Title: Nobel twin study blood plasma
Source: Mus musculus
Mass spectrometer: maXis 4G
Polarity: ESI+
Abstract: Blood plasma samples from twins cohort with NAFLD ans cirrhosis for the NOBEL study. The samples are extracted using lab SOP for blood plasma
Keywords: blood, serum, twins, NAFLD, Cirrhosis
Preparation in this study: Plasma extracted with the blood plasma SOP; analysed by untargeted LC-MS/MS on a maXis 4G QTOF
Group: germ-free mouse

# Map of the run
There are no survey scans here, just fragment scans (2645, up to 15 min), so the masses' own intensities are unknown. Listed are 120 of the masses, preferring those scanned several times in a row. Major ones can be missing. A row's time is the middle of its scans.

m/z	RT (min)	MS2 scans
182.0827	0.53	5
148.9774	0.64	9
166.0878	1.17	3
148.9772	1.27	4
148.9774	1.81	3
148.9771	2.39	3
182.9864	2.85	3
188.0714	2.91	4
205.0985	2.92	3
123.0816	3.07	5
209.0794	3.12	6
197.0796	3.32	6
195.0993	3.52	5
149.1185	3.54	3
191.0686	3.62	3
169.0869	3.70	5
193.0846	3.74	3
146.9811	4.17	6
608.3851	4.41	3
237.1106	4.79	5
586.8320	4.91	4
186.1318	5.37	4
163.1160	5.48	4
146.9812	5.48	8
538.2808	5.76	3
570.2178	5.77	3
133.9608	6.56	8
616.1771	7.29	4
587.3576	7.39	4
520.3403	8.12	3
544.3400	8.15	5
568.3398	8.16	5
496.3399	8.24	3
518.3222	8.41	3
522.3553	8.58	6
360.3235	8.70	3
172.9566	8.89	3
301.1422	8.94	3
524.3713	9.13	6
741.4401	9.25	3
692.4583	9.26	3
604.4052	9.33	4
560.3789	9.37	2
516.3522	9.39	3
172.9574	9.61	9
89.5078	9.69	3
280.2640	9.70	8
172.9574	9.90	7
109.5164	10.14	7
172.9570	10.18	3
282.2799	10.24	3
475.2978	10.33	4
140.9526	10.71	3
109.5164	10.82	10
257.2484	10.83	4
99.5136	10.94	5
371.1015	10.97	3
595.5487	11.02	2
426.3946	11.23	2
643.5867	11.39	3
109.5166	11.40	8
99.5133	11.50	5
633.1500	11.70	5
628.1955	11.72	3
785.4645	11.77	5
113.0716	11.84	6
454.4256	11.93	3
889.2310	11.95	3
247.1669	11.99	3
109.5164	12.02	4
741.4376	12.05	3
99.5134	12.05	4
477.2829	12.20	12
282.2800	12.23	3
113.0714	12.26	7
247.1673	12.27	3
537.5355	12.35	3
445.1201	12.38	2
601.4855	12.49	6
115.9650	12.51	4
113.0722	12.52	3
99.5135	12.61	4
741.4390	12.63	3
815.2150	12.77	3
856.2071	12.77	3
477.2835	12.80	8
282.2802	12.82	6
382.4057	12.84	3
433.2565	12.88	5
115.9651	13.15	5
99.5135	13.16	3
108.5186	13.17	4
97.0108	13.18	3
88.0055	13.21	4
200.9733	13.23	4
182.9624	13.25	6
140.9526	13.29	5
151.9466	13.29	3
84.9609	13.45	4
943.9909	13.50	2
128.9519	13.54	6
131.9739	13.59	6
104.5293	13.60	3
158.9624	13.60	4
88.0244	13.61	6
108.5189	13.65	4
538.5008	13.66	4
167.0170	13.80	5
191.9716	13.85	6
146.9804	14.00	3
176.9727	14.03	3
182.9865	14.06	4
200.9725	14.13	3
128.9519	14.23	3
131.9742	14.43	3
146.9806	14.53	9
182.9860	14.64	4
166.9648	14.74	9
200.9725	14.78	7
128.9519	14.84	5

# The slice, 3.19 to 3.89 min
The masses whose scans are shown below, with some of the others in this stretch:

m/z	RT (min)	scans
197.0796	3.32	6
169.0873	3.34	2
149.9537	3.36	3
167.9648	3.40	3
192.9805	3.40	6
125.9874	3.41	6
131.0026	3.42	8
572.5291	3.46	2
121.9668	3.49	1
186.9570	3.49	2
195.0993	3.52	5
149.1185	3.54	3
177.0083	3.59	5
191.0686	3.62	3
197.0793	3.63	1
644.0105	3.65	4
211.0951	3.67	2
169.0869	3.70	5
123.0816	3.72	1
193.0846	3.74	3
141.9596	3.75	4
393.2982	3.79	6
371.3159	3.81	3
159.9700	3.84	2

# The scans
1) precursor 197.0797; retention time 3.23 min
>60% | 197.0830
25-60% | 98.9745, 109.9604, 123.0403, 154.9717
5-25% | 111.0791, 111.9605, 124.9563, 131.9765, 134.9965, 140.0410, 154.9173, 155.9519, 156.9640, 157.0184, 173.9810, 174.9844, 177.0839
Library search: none. Formula: undetermined. Losses from the precursor: C3H2O3 to 111.0791.

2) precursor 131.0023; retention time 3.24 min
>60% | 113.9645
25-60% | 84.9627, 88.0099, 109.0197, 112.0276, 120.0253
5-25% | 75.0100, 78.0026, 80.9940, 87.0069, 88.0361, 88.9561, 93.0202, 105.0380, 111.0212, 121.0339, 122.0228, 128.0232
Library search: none. Formula: undetermined. Losses from the precursor: C3H6 to 88.9561.

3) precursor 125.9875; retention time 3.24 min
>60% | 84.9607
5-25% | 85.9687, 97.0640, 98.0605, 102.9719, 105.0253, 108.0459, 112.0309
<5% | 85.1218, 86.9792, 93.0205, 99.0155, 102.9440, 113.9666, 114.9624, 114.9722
Tentative composition C3H6Cl2N+. A better scan would help confirm this.
Peaks:
84.9607 = CH3Cl2+ (C2H3N lost)

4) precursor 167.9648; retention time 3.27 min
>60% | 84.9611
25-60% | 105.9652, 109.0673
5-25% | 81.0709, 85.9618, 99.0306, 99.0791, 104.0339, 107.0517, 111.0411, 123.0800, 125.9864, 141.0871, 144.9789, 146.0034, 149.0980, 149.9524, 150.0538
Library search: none. Formula: undetermined.

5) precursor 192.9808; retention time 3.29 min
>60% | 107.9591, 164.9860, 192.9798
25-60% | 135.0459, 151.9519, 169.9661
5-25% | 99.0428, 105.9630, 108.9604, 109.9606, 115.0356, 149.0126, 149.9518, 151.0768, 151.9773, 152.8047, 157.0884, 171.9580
Reads as inorganic or metal-containing ion.

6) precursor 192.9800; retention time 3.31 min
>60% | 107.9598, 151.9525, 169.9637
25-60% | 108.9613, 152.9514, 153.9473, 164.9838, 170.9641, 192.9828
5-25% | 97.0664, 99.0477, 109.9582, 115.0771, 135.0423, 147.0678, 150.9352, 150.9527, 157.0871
Reads as inorganic or metal-containing ion.

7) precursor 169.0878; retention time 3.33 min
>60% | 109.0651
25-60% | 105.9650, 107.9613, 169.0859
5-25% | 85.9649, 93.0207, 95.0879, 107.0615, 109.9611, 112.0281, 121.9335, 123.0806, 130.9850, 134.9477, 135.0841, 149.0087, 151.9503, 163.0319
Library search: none. Formula: undetermined. Losses from the precursor: C2H2O3 to 95.0879.

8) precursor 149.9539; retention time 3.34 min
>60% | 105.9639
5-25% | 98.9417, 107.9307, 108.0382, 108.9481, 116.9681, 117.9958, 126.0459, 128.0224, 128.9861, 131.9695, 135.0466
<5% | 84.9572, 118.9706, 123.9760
Reads as inorganic or metal-containing ion.

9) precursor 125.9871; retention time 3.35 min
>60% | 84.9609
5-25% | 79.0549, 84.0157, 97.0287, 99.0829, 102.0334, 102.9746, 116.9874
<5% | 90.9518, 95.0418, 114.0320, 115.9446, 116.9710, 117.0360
Tentative composition C3H6Cl2N+. A better scan would help confirm this.
Peaks:
84.9609 = CH3Cl2+ (C2H3N lost)

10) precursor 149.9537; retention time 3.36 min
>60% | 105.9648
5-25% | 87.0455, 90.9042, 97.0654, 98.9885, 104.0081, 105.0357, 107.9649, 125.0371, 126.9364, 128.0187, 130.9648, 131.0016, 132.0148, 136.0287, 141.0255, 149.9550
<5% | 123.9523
Reads as inorganic or metal-containing ion. A better scan would help confirm this.

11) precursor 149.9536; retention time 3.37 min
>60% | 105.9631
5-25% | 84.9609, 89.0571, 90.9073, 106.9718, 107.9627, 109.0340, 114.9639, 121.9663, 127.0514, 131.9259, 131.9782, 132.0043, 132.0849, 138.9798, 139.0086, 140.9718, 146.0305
Reads as inorganic or metal-containing ion.

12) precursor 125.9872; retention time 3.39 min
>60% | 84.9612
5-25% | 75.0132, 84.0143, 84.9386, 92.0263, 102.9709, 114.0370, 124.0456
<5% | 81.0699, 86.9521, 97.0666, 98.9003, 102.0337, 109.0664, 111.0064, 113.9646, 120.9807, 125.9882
Reads as inorganic or metal-containing ion.

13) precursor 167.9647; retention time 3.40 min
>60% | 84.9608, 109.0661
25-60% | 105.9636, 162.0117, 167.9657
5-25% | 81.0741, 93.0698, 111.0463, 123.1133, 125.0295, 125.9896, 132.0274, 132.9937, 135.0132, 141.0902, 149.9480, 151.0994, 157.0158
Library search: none. Formula: undetermined.

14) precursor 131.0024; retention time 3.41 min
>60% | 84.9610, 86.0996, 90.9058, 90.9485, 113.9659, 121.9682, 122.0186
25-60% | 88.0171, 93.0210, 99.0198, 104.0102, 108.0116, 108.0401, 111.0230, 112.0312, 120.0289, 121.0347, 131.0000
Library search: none. Formula: undetermined. Losses from the precursor: C2H6O to 84.9610.

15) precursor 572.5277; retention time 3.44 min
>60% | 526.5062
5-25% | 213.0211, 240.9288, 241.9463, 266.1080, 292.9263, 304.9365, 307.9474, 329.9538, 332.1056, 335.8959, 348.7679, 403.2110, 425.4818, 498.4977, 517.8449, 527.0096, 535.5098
Reads as inorganic or metal-containing ion.

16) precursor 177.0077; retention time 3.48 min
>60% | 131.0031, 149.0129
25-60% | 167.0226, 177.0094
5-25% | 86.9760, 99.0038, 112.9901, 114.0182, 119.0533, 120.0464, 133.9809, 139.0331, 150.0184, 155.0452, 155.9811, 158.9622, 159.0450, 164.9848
Reads as metal adduct ion. A better scan would help confirm this.

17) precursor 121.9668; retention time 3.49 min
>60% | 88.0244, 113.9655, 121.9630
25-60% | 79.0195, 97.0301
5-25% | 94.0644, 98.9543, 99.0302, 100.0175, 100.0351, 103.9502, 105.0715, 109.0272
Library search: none. Formula: undetermined.

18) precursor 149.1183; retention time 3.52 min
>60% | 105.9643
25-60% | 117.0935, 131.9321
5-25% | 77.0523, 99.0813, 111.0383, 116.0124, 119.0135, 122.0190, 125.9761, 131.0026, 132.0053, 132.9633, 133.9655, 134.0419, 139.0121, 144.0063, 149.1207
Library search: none. Formula: undetermined. Losses from the precursor: CH4O to 117.0935.

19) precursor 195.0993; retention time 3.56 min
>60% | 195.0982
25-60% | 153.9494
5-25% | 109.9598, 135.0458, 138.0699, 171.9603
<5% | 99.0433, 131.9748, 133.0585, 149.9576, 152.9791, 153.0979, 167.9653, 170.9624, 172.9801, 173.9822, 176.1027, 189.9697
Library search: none. Formula: undetermined.

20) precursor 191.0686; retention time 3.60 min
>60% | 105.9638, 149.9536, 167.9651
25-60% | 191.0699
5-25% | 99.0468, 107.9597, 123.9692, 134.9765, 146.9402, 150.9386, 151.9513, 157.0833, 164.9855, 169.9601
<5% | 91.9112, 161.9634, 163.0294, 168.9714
Reads as inorganic or metal-containing ion.

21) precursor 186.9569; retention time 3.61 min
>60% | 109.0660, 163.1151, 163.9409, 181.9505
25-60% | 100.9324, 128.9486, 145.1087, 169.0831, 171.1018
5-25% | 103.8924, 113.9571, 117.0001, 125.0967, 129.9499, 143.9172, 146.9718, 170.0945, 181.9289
Reads as inorganic or metal-containing ion. A better scan would help confirm this.

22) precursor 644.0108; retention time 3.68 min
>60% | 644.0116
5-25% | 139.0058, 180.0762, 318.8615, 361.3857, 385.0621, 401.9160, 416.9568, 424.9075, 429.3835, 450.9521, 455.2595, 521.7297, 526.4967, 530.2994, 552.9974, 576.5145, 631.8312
Reads as inorganic or metal-containing ion.

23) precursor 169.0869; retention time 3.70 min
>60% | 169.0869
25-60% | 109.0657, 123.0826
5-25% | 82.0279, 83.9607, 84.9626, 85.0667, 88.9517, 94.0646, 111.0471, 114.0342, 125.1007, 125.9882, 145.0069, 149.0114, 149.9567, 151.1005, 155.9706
Ion formula C9H13O3+; adduct and structure open. A better scan would help confirm this.

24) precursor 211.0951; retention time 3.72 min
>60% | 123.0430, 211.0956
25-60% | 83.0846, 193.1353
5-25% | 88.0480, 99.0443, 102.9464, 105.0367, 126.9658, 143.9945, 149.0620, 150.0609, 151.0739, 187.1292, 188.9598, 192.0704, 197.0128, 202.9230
Tentative composition C9H16NaO4+. This spectrum alone may not be enough to confirm it.

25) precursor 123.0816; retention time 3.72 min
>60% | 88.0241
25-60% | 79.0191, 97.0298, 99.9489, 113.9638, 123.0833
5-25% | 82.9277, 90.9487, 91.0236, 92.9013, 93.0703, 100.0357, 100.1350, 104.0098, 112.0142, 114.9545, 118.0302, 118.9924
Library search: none. Formula: undetermined.

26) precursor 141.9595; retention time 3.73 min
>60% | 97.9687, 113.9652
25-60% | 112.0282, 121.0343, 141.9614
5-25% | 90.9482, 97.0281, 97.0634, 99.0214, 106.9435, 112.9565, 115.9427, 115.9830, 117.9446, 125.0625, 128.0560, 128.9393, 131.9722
Reads as inorganic or metal-containing ion. A better scan would help confirm this.

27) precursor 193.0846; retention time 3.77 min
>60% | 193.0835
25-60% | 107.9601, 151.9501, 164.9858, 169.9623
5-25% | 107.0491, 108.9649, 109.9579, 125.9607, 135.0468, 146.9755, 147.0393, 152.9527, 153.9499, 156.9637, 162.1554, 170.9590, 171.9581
Reads as inorganic or metal-containing ion. A better scan would help confirm this.

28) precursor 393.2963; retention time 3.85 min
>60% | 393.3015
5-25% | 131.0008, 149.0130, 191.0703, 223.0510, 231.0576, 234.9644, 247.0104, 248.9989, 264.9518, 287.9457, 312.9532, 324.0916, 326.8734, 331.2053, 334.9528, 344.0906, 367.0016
Tentative composition C22H42NaO4+. Another ion of the same compound would help confirm this.

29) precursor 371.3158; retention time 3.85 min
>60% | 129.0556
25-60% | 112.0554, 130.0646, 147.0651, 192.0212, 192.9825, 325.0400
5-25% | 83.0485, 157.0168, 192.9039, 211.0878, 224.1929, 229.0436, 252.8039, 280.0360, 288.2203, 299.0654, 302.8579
Tentative composition C22H43O4+. Some main peaks are unassigned, so the spectrum may be mixed.

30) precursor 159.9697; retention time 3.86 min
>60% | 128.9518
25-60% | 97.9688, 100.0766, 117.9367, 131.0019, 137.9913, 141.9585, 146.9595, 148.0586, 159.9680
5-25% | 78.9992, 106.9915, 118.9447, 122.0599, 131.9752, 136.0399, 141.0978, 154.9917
Tentative composition C4H2NO4S+. This spectrum alone may not be enough to confirm it. Some main peaks are unassigned, so the spectrum may be mixed.

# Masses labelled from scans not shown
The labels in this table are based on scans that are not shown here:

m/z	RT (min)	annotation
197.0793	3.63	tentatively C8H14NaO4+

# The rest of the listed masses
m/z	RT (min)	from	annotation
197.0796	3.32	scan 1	unknown
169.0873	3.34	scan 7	unknown
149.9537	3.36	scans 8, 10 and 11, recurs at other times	probably an inorganic or metal-containing ion (perhaps background, or a peak's tail)
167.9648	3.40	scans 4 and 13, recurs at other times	unknown (perhaps background, or a peak's tail)
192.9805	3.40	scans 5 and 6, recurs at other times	probably an inorganic or metal-containing ion (perhaps background, or a peak's tail)
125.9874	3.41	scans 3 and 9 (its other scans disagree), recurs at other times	tentatively C3H6Cl2N+ (perhaps background, or a peak's tail)
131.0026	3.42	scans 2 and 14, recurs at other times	unknown (perhaps background, or a peak's tail)
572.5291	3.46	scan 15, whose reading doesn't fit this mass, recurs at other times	unknown (perhaps background, or a peak's tail)
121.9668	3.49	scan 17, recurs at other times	unknown (perhaps background, or a peak's tail)
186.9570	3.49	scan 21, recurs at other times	probably an inorganic or metal-containing ion (perhaps background, or a peak's tail)
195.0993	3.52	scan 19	unknown
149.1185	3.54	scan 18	unknown
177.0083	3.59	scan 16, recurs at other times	probably a metal adduct ion (perhaps background, or a peak's tail)
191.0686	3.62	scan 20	probably an inorganic or metal-containing ion
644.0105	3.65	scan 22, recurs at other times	probably an inorganic or metal-containing ion (perhaps background, or a peak's tail)
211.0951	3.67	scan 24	tentatively C9H16NaO4+
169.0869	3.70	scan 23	probably C9H13O3+
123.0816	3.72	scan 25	unknown
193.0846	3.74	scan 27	probably an inorganic or metal-containing ion
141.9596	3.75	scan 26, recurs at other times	probably an inorganic or metal-containing ion (perhaps background, or a peak's tail)
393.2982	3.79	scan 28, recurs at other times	tentatively C22H42NaO4+ (perhaps background, or a peak's tail)
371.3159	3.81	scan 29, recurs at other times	tentatively C22H43O4+ (the spectrum may be mixed) (perhaps background, or a peak's tail)
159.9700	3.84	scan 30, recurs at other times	tentatively C4H2NO4S+ (the spectrum may be mixed) (perhaps background, or a peak's tail)